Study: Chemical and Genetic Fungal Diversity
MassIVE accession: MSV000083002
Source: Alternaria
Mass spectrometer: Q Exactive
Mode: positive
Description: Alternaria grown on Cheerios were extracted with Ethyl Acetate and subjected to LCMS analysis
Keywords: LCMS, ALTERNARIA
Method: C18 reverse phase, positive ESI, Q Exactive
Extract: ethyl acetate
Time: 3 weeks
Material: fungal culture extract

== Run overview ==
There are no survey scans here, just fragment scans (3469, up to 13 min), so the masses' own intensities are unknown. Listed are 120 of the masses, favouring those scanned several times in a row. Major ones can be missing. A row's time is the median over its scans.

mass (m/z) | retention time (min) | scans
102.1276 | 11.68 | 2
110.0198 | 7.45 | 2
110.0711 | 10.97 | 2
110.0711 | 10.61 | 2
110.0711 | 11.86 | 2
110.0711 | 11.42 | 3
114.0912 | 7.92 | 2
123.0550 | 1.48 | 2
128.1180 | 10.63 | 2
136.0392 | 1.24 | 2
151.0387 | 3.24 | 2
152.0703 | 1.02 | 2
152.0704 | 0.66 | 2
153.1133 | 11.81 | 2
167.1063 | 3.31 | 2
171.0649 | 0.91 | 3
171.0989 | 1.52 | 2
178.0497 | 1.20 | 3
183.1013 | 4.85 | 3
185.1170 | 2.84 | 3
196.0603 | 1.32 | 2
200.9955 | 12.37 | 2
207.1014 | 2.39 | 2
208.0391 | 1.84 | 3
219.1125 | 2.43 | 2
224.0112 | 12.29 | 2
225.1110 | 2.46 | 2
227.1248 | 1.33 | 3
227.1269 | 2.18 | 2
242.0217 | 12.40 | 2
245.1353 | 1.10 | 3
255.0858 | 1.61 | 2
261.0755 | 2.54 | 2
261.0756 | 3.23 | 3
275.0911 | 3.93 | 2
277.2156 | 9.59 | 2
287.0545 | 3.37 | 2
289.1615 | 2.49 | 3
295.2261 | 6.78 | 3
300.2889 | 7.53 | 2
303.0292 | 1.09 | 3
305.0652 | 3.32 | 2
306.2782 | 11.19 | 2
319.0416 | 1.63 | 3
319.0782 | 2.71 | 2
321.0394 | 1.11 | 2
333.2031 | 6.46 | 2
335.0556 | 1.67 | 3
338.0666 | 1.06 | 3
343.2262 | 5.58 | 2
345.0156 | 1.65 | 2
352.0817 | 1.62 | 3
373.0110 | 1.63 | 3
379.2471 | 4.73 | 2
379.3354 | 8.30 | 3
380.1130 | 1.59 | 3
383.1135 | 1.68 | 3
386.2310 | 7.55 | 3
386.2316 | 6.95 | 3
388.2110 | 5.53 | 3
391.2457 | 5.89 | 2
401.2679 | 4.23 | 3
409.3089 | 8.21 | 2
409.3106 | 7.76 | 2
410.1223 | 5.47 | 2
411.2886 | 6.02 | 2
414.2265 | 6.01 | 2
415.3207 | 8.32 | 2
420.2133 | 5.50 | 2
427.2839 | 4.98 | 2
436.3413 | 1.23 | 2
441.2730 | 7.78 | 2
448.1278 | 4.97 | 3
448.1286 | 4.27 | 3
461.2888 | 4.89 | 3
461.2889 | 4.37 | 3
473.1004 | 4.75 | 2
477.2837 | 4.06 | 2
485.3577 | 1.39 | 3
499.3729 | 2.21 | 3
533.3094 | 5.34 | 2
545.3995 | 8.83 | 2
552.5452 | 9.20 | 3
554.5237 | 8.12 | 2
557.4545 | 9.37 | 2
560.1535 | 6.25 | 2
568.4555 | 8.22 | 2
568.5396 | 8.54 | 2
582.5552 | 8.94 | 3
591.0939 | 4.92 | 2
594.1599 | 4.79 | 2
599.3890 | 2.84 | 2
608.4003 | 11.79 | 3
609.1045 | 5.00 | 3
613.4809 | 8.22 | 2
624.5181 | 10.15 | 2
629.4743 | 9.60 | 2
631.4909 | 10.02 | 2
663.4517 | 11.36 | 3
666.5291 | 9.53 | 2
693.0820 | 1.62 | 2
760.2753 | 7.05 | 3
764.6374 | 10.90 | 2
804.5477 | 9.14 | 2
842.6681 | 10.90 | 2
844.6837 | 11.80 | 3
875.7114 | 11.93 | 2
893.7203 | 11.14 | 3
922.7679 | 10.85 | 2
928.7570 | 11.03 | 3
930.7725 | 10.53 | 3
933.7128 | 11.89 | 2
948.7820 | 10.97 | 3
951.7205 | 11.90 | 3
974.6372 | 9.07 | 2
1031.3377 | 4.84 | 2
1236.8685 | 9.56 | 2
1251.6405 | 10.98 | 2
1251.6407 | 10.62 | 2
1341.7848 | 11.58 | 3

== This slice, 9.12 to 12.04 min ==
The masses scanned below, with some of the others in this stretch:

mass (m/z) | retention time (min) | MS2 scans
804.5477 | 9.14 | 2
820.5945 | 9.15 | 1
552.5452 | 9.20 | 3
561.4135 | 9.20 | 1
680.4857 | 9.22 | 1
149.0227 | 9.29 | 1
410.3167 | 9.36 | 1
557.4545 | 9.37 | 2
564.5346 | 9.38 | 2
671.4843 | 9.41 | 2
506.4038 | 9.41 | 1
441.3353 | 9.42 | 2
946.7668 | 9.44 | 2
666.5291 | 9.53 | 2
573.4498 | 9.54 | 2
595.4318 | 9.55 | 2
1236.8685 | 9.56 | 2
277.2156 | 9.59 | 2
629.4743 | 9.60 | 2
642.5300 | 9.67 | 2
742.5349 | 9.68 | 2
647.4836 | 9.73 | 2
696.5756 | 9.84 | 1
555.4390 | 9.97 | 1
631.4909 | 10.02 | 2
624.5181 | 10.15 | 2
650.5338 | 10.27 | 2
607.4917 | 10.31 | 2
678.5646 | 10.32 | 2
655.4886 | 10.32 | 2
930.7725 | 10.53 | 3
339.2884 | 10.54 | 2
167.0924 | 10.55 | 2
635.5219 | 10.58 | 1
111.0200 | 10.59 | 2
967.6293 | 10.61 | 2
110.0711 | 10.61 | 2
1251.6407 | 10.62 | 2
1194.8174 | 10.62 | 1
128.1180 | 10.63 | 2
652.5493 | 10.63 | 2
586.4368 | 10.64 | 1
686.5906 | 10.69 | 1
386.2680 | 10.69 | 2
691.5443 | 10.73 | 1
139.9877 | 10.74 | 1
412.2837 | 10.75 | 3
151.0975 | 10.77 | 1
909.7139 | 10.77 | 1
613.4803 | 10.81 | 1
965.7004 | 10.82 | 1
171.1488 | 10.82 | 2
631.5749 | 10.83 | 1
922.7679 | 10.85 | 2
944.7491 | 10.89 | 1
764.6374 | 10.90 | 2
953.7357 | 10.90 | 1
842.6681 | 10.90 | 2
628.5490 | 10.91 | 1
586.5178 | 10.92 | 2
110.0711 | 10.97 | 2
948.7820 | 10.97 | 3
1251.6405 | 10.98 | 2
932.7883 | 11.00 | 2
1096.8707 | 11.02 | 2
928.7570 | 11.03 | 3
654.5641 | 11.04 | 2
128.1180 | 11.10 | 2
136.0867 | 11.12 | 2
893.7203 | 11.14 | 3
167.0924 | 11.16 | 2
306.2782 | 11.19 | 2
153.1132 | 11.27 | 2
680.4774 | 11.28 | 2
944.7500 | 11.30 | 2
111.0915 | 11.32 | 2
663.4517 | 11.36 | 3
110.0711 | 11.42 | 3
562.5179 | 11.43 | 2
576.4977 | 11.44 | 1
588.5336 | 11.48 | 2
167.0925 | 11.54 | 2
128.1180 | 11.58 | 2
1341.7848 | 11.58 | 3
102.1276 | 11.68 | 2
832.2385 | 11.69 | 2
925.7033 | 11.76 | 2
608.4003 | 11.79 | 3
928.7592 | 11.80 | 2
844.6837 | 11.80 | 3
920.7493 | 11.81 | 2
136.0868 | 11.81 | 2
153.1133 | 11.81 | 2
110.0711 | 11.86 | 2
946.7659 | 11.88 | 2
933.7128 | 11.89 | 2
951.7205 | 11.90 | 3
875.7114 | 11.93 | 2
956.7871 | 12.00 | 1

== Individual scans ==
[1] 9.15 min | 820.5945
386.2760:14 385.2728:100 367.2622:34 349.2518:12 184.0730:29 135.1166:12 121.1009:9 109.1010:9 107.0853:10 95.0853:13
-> Ion C47H82NO10+, likely [M+NH4]+ of C47H78O10; structure open. Estimated probability 0.92.
Assigned peaks:
  385.2728: C25H37O3+
  367.2622: C25H35O2+
  349.2518: C25H33O+
  135.1166: C10H15+
  121.1009: C9H13+
  109.1010: C8H13+
  107.0853: C8H11+
  95.0853: C7H11+

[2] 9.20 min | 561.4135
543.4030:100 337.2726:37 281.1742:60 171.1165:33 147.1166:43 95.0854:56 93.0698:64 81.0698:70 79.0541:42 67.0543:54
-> The ion is C34H57O6+. Estimated probability 0.98.
Assigned peaks:
  543.4030: C34H55O5+ (loss of H2O)
  337.2726: C21H37O3+
  281.1742: C16H25O4+
  171.1165: C13H15+
  147.1166: C11H15+
  95.0854: C7H11+
  93.0698: C7H9+
  81.0698: C6H9+
  79.0541: C6H7+
  67.0543: C5H7+

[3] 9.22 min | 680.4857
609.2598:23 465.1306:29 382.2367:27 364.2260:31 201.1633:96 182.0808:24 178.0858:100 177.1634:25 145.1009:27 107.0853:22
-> Fragments with one fitting formula: 145.1009 C11H13+, 107.0853 C8H11+. Ranked ion formulas (unconfirmed): C42H66NO6+, score 0.09. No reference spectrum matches.

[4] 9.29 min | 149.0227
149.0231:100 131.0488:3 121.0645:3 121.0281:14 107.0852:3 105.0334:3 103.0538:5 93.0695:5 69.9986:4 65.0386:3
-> The ion is C8H5O3+.

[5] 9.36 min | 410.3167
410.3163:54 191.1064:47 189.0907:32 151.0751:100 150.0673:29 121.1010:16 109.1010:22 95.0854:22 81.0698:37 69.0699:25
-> Formula only (level 4): ion C28H42O2+; adduct uncertain.
Assigned peaks:
  410.3163: C28H42O2+ (precursor)
  191.1064: C12H15O2+
  189.0907: C12H13O2+
  151.0751: C9H11O2+
  150.0673: C9H10O2+•
  121.1010: C9H13+
  109.1010: C8H13+
  95.0854: C7H11+
  81.0698: C6H9+
  69.0699: C5H9+

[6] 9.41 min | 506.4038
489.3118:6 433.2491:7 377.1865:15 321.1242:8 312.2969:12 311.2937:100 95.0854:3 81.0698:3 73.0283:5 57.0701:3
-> Ion C27H56NO7+, likely [M+NH4]+ of C27H52O7; structure open. Estimated probability 0.96.
Candidates for C27H52O7 [M+NH4]+, with the chance of each:
  CCCCCCCCCCCCCCCCCC(=O)OCCOCCOCCOCCC(=O)O, p=37%
  CCCCCCCCCCCCCCCCCC(=O)OCCOCCOCCOCC(=O)OC, p=19%
  other, p=44%
Assigned peaks:
  311.2937: C20H39O2+ (loss of C7H17NO5)
  73.0283: C3H5O2+

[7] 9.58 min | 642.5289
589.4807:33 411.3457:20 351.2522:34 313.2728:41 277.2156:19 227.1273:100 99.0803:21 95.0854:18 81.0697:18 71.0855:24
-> Best ion formula, uncertain: C37H72NO7+. Estimated probability 0.81.
Assigned peaks:
  589.4807: C37H65O5+ (loss of 2 H2O + NH3)
  411.3457: C25H47O4+
  351.2522: C21H35O4+
  313.2728: C19H37O3+
  277.2156: C18H29O2+
  227.1273: C12H19O4+
  99.0803: C6H11O+
  95.0854: C7H11+
  81.0697: C6H9+
  71.0855: C5H11+

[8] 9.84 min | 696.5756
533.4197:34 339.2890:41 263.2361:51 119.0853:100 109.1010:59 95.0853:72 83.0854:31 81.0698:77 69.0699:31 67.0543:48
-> C41H78NO7+ fits the precursor's mass; [M+H]+ of C41H77NO7. Structure not assigned.
Assigned peaks:
  339.2890: C21H39O3+
  263.2361: C18H31O+
  119.0853: C9H11+
  109.1010: C8H13+
  95.0853: C7H11+
  83.0854: C6H11+
  81.0698: C6H9+
  69.0699: C5H9+
  67.0543: C5H7+

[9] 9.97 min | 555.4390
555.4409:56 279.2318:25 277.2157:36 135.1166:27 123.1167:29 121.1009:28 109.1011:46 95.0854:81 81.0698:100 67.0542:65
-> Best ion formula, uncertain: C36H59O4+. This ion alone may not settle the call. Estimated probability 0.62.
Assigned peaks:
  555.4409: C36H59O4+ (precursor)
  279.2318: C18H31O2+
  277.2157: C18H29O2+
  135.1166: C10H15+
  123.1167: C9H15+
  121.1009: C9H13+
  109.1011: C8H13+
  95.0854: C7H11+
  81.0698: C6H9+
  67.0542: C5H7+

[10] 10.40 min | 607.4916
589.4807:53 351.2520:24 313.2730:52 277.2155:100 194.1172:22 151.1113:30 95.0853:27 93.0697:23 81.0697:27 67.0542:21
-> Best ion formula, uncertain: C37H67O6+.
Assigned peaks:
  589.4807: C37H65O5+ (loss of H2O)
  351.2520: C21H35O4+
  313.2730: C19H37O3+
  277.2155: C18H29O2+
  151.1113: C10H15O+
  95.0853: C7H11+
  93.0697: C7H9+
  81.0697: C6H9+
  67.0542: C5H7+

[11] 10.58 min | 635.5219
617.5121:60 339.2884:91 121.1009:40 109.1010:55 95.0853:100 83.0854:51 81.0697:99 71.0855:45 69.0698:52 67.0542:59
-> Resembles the [M+H]+ spectrum of DG 36:2 (m/z 621.5453); the precursor differs by +O -H2. Likely C39H70O6, observed as [M+H]+. Reads as CH2 oxidized to a carbonyl. The formula is firmer than the structure.
Assigned peaks:
  339.2884: C21H39O3+
  121.1009: C9H13+
  109.1010: C8H13+
  95.0853: C7H11+
  83.0854: C6H11+
  81.0697: C6H9+
  71.0855: C5H11+
  69.0698: C5H9+
  67.0542: C5H7+

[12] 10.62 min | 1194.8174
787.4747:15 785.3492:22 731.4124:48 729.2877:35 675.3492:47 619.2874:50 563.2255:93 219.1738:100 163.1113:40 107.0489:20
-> [M+NH4]+ of C73H108O12, probably Antioxidant 1010, CC(C)(C)c1cc(CCC(=O)OCC(COC(=O)CCc2cc(C(C)(C)C)c(O)c(C(C)(C)C)c2)(COC(=O)CCc2cc(C(C)(C)C)c(O)c(C(C)(C)C)c2)COC(=O)CCc2cc(C(C)(C)C)c(O)c(C(C)(C)C)c2)cc(C(C)(C)C)c1O. Estimated probability 0.84.
Candidates for C73H108O12 [M+NH4]+, with the chance of each:
  Antioxidant 1010, CC(C)(C)c1cc(CCC(=O)OCC(COC(=O)CCc2cc(C(C)(C)C)c(O)c(C(C)(C)C)c2)(COC(=O)CCc2cc(C(C)(C)C)c(O)c(C(C)(C)C)c2)COC(=O)CCc2cc(C(C)(C)C)c(O)c(C(C)(C)C)c2)cc(C(C)(C)C)c1O, p=84%
  other, p=16%
Assigned peaks:
  787.4747: C48H67O9+
  785.3492: C45H53O12+
  731.4124: C44H59O9+
  729.2877: C41H45O12+
  675.3492: C40H51O9+
  219.1738: C15H23O+ (piece *Cc1cc(C(C)(C)C)c(O)c(C(C)(C)C)c1)
  163.1113: C11H15O+
  107.0489: C7H7O+ hydroxybenzyl

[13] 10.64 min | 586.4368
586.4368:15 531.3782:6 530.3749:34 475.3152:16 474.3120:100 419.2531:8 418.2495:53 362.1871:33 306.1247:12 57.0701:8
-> Ion C36H61NO3P+, likely [M+H]+ of C36H60NO3P; structure open. Estimated probability 0.83. Class: Benzene and substituted derivatives.
Candidates for C36H60NO3P [M+H]+, with the chance of each:
  CCCCN(CCCC)P(=O)(Oc1ccc(C(C)(C)C)cc1C(C)(C)C)Oc1ccc(C(C)(C)C)cc1C(C)(C)C (in silico), p=11%
  CC(C)(C)c1cc(C(C)(C)C)c(OP(N)(=O)Oc2c(C(C)(C)C)cc(C(C)(C)C)cc2C(C)(C)C)c(C(C)(C)C)c1 (in silico), p=3%
  other, p=86%
Assigned peaks:
  586.4368: C36H61NO3P+ (precursor)
  530.3749: C32H53NO3P+ (loss of C4H8)
  474.3120: C28H45NO3P+ (loss of C8H16)
  418.2495: C24H37NO3P+ (loss of C12H24)
  362.1871: C20H29NO3P+
  306.1247: C16H21NO3P+
  57.0701: C4H9+

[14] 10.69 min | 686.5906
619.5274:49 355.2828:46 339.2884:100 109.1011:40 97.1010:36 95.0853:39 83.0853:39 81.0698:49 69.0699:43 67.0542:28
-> Best ion formula, uncertain: C40H80NO7+. Estimated probability 0.78.
Assigned peaks:
  619.5274: C39H71O5+
  355.2828: C21H39O4+
  339.2884: C21H39O3+
  109.1011: C8H13+
  97.1010: C7H13+
  95.0853: C7H11+
  83.0853: C6H11+
  81.0698: C6H9+
  69.0699: C5H9+
  67.0542: C5H7+

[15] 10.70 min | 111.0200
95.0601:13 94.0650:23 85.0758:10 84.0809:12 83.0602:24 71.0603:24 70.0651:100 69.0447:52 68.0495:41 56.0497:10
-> No formula scored well. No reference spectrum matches.

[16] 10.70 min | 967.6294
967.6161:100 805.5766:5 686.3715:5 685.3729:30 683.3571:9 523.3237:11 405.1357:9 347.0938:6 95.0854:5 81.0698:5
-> Mass differences fit C6H10O5 to 805.5766. Fragments with one fitting formula: 95.0854 C7H11+, 81.0698 C6H9+. No formula scored well. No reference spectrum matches.

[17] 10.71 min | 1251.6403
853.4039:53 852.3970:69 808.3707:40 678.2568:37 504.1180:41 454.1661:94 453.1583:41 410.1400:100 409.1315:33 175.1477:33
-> No formula scored well. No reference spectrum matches.

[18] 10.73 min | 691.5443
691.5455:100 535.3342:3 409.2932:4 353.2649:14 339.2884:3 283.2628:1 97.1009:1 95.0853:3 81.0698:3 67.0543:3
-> Best ion formula, uncertain: C40H76NaO7+. This ion alone may not settle the call. Estimated probability 0.62.
Assigned peaks:
  691.5455: C40H76NaO7+ (precursor)
  409.2932: C24H41O5+
  353.2649: C19H38NaO4+
  339.2884: C21H39O3+
  283.2628: C18H35O2+
  97.1009: C7H13+
  95.0853: C7H11+
  81.0698: C6H9+
  67.0543: C5H7+

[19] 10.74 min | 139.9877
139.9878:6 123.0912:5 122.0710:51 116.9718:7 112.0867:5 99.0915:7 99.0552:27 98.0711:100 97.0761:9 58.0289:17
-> No formula scored well. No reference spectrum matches.

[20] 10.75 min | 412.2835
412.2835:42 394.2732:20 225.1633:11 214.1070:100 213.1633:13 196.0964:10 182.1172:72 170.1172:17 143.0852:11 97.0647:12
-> The ion is C26H38NO3+. Estimated probability 0.99. Class: Prenol lipids.
Assigned peaks:
  412.2835: C26H38NO3+ (precursor)
  394.2732: C26H36NO2+ (loss of H2O)
  225.1633: C17H21+ (loss of C9H17NO3)
  213.1633: C16H21+ (loss of C10H17NO3)
  196.0964: C10H14NO3+
  182.1172: C10H16NO2+
  170.1172: C9H16NO2+
  143.0852: C11H11+
  97.0647: C6H9O+

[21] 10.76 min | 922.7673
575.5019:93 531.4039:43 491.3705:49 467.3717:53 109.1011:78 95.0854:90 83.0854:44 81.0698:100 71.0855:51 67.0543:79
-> Best ion formula, uncertain: C55H104NO9+.
Assigned peaks:
  575.5019: C37H67O4+
  491.3705: C30H51O5+
  467.3717: C28H51O5+
  109.1011: C8H13+
  95.0854: C7H11+
  83.0854: C6H11+
  81.0698: C6H9+
  71.0855: C5H11+
  67.0543: C5H7+

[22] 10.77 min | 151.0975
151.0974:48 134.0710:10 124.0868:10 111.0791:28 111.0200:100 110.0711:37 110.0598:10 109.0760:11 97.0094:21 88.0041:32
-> Best ion formula, uncertain: C7H11N4+.

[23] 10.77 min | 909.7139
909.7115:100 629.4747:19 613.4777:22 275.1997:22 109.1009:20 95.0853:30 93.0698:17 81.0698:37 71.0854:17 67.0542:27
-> Best ion formula, uncertain: C55H98NaO8+.
Assigned peaks:
  909.7115: C55H98NaO8+ (precursor)
  613.4777: C37H66NaO5+
  275.1997: C18H27O2+
  109.1009: C8H13+
  95.0853: C7H11+
  93.0698: C7H9+
  81.0698: C6H9+
  71.0854: C5H11+
  67.0542: C5H7+

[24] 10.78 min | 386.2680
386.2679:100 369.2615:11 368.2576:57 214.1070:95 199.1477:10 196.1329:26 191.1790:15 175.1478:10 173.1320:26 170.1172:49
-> Ion C24H36NO3+, likely [M+H]+ of C24H35NO3; structure open. Estimated probability 0.92.
Assigned peaks:
  386.2679: C24H36NO3+ (precursor)
  368.2576: C24H34NO2+ (loss of H2O)
  199.1477: C15H19+ (loss of C9H17NO3)
  196.1329: C11H18NO2+ (loss of C13H18O)
  191.1790: C14H23+ (loss of C10H13NO3)
  175.1478: C13H19+
  173.1320: C13H17+
  170.1172: C9H16NO2+

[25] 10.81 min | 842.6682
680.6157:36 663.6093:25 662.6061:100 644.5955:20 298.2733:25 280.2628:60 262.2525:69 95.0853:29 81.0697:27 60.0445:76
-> Probably HexCer 42:2;O4, C48H91NO10, as [M+H]+. Estimated probability 0.72.
Assigned peaks:
  680.6157: C42H82NO5+ (loss of C6H10O5)
  662.6061: C42H80NO4+ (loss of C6H12O6)
  644.5955: C42H78NO3+ (loss of C6H14O7)
  298.2733: C18H36NO2+
  280.2628: C18H34NO+
  262.2525: C18H32N+
  95.0853: C7H11+
  81.0697: C6H9+
  60.0445: C2H6NO+

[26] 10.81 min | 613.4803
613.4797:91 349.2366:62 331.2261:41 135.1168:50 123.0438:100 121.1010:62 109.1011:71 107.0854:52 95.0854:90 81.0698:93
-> Best ion formula, uncertain: C37H66NaO5+. This ion alone may not settle the call. Estimated probability 0.79.
Assigned peaks:
  613.4797: C37H66NaO5+ (precursor)
  349.2366: C21H33O4+
  331.2261: C21H31O3+
  135.1168: C10H15+
  123.0438: C7H7O2+
  121.1010: C9H13+
  109.1011: C8H13+
  107.0854: C8H11+
  95.0854: C7H11+
  81.0698: C6H9+

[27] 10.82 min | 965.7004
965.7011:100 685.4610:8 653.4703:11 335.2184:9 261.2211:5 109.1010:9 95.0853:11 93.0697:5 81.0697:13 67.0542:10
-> Fragments with one fitting formula: 109.1010 C8H13+, 95.0853 C7H11+, 93.0697 C7H9+, 81.0697 C6H9+, 67.0542 C5H7+. No formula scored well. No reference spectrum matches.

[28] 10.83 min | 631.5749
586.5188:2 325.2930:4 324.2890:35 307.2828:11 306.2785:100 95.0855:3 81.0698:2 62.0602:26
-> Ranked ion formulas (unconfirmed): C40H75N2O3+, score 0.62. Top candidate: [M+H]+ of C40H74N2O3. Under C40H75N2O3+: peaks explained: 324.2890 C20H38NO2+, 306.2785 C20H36NO+, 62.0602 C2H8NO+. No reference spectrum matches.

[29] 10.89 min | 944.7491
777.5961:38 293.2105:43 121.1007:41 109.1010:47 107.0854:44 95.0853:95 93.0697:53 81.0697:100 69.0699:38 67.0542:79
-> Fragments with one fitting formula: 121.1007 C9H13+, 109.1010 C8H13+, 107.0854 C8H11+, 95.0853 C7H11+, 93.0697 C7H9+, 81.0697 C6H9+, 69.0699 C5H9+, 67.0542 C5H7+. No formula scored well. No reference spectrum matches.

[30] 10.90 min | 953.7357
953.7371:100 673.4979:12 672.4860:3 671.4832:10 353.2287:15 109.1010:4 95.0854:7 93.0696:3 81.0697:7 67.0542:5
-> Best ion formula, uncertain: C57H102NaO9+.
Assigned peaks:
  953.7371: C57H102NaO9+ (precursor)
  673.4979: C39H70NaO7+
  671.4832: C39H68NaO7+
  353.2287: C18H34NaO5+
  109.1010: C8H13+
  95.0854: C7H11+
  93.0696: C7H9+
  81.0697: C6H9+
  67.0542: C5H7+

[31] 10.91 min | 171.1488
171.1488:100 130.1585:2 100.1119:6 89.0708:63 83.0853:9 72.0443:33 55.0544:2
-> Ion C9H19N2O+, likely [M+H]+ of C9H18N2O; structure open. Estimated probability 0.90.
Candidates for C9H18N2O [M+H]+, with the chance of each:
  3-Cyclohexyl-1,1-dimethylurea, CN(C)C(=O)NC1CCCCC1, p=28%
  other, p=72%
Assigned peaks:
  171.1488: C9H19N2O+ (precursor)
  100.1119: C6H14N+ (loss of C3H5NO)
  89.0708: C3H9N2O+ (loss of C6H10)
  83.0853: C6H11+ (loss of C3H8N2O)
  72.0443: C3H6NO+ (loss of C6H13N)

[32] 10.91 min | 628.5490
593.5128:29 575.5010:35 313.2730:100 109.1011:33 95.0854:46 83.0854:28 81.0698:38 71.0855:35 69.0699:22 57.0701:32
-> Ion C37H74NO6+, likely [M+NH4]+ of C37H70O6; structure open. Estimated probability 0.95.
Assigned peaks:
  593.5128: C37H69O5+ (loss of H2O + NH3)
  575.5010: C37H67O4+ (loss of 2 H2O + NH3)
  313.2730: C19H37O3+
  109.1011: C8H13+
  95.0854: C7H11+
  83.0854: C6H11+
  81.0698: C6H9+
  71.0855: C5H11+
  69.0699: C5H9+
  57.0701: C4H9+

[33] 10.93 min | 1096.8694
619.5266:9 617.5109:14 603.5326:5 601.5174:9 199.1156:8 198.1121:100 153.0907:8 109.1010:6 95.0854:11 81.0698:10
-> Fragments with one fitting formula: 109.1010 C8H13+, 95.0854 C7H11+, 81.0698 C6H9+. No formula scored well. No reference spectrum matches.

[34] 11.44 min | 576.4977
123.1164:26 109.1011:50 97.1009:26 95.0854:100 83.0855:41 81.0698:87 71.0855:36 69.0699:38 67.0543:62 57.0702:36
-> Ion C36H66NO4+, likely [M+NH4]+ of C36H62O4; structure open. Estimated probability 0.81.
Assigned peaks:
  123.1164: C9H15+
  109.1011: C8H13+
  97.1009: C7H13+
  95.0854: C7H11+
  83.0855: C6H11+
  81.0698: C6H9+
  71.0855: C5H11+
  69.0699: C5H9+
  67.0543: C5H7+
  57.0702: C4H9+

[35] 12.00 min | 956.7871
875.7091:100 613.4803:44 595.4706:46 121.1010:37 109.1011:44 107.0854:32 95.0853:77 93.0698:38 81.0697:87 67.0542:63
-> The ion is C57H107NNaO8+. This ion alone may not settle the call. Estimated probability 0.96.
Assigned peaks:
  613.4803: C37H66NaO5+
  595.4706: C37H64NaO4+
  121.1010: C9H13+
  109.1011: C8H13+
  107.0854: C8H11+
  95.0853: C7H11+
  93.0698: C7H9+
  81.0697: C6H9+
  67.0542: C5H7+

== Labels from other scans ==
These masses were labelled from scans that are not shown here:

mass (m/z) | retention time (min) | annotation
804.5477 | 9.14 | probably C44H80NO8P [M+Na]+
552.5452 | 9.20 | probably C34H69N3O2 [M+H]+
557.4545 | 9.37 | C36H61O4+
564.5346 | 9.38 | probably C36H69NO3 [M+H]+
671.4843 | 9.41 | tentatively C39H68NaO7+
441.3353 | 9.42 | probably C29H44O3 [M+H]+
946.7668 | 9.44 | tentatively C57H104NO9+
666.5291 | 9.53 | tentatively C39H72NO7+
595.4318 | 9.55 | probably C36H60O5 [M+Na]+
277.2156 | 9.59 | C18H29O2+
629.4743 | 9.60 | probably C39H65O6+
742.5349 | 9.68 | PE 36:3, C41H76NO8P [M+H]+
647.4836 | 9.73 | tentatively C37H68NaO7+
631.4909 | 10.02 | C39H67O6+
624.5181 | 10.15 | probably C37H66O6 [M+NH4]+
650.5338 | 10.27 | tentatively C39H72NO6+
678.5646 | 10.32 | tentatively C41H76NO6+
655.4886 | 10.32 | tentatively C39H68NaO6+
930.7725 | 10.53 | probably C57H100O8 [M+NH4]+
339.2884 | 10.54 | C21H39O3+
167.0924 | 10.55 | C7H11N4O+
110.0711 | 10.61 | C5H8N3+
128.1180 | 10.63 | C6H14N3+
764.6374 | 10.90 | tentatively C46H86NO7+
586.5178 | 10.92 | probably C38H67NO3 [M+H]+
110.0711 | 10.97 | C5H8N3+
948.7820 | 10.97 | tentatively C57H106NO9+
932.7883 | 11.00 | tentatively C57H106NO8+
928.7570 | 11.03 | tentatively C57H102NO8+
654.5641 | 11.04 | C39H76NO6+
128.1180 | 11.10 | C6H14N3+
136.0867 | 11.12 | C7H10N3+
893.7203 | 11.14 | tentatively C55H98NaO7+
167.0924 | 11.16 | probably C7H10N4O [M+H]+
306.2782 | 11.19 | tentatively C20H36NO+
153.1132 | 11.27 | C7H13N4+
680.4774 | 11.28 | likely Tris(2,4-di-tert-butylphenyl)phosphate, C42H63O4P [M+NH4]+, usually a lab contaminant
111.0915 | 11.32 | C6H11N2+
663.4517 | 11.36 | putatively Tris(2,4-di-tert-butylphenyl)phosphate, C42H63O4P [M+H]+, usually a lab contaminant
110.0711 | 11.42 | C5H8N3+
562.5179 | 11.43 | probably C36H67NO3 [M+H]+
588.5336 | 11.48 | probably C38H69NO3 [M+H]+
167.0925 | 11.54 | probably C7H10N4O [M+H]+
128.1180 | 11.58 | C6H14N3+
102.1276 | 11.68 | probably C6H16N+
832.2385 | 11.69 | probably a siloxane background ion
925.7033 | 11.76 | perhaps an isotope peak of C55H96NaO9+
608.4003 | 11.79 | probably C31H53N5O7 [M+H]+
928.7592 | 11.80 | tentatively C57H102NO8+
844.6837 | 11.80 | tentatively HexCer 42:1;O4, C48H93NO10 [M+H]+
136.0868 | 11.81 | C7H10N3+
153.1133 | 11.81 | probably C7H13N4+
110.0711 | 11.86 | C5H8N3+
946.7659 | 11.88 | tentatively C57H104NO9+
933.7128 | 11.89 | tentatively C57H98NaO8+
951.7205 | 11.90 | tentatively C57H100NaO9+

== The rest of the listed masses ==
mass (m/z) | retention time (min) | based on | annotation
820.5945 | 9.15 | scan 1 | probably C47H78O10 [M+NH4]+
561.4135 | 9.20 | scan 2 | C34H57O6+
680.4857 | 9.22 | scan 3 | not assigned
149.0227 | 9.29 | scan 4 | probably C8H5O3+
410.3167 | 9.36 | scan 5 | C28H42O2+
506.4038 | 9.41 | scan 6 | probably C27H52O7 [M+NH4]+
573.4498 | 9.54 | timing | probably [M+H]+ of the molecule that gives 595.4318 (C36H60O5)
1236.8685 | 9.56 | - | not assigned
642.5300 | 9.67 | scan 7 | tentatively C37H72NO7+
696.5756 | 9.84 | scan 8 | probably C41H77NO7 [M+H]+
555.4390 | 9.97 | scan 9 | tentatively C36H59O4+
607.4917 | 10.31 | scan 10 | tentatively C37H67O6+
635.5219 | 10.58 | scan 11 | probably C39H70O6 [M+H]+
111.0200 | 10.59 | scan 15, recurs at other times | not assigned (perhaps background, or a peak's tail)
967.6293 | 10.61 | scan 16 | not assigned
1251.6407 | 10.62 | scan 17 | not assigned
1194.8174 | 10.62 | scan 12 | likely Antioxidant 1010, C73H108O12 [M+NH4]+, usually a lab contaminant
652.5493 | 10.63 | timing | probably [M+NH4]+ of the molecule that gives 635.5219 (C39H70O6)
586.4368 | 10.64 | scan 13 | probably C36H60NO3P [M+H]+
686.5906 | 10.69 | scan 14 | tentatively C40H80NO7+
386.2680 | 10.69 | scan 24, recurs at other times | probably C24H35NO3 [M+H]+ (perhaps background, or a peak's tail)
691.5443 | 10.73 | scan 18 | tentatively C40H76NaO7+
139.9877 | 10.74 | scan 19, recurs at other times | not assigned (perhaps background, or a peak's tail)
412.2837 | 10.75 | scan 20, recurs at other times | C26H38NO3+ (perhaps background, or a peak's tail)
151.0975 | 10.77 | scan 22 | tentatively C7H11N4+
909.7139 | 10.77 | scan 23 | tentatively C55H98NaO8+
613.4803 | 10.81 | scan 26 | tentatively C37H66NaO5+
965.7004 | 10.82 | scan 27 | not assigned
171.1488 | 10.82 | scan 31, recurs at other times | probably C9H18N2O [M+H]+ (perhaps background, or a peak's tail)
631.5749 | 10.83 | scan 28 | not assigned
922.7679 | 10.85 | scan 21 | tentatively C55H104NO9+
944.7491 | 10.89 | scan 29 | not assigned
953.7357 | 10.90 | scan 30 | tentatively C57H102NaO9+
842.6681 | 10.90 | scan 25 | likely HexCer 42:2;O4, C48H91NO10 [M+H]+
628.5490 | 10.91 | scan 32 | probably C37H70O6 [M+NH4]+
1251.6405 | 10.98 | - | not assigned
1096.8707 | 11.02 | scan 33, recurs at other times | not assigned (perhaps background, or a peak's tail)
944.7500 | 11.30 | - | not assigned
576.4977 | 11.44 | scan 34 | probably C36H62O4 [M+NH4]+
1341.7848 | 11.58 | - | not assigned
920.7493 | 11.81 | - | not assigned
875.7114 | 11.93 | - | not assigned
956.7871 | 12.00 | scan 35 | probably C57H107NNaO8+

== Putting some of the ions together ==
- At 9.55 min, 2 masses probably come from one molecule, C36H60O5: 595.4318 [M+Na]+ and 573.4498 [M+H]+.
- At 10.58 min, 2 masses probably come from one molecule, C39H70O6: 635.5219 [M+H]+ and 652.5493 [M+NH4]+.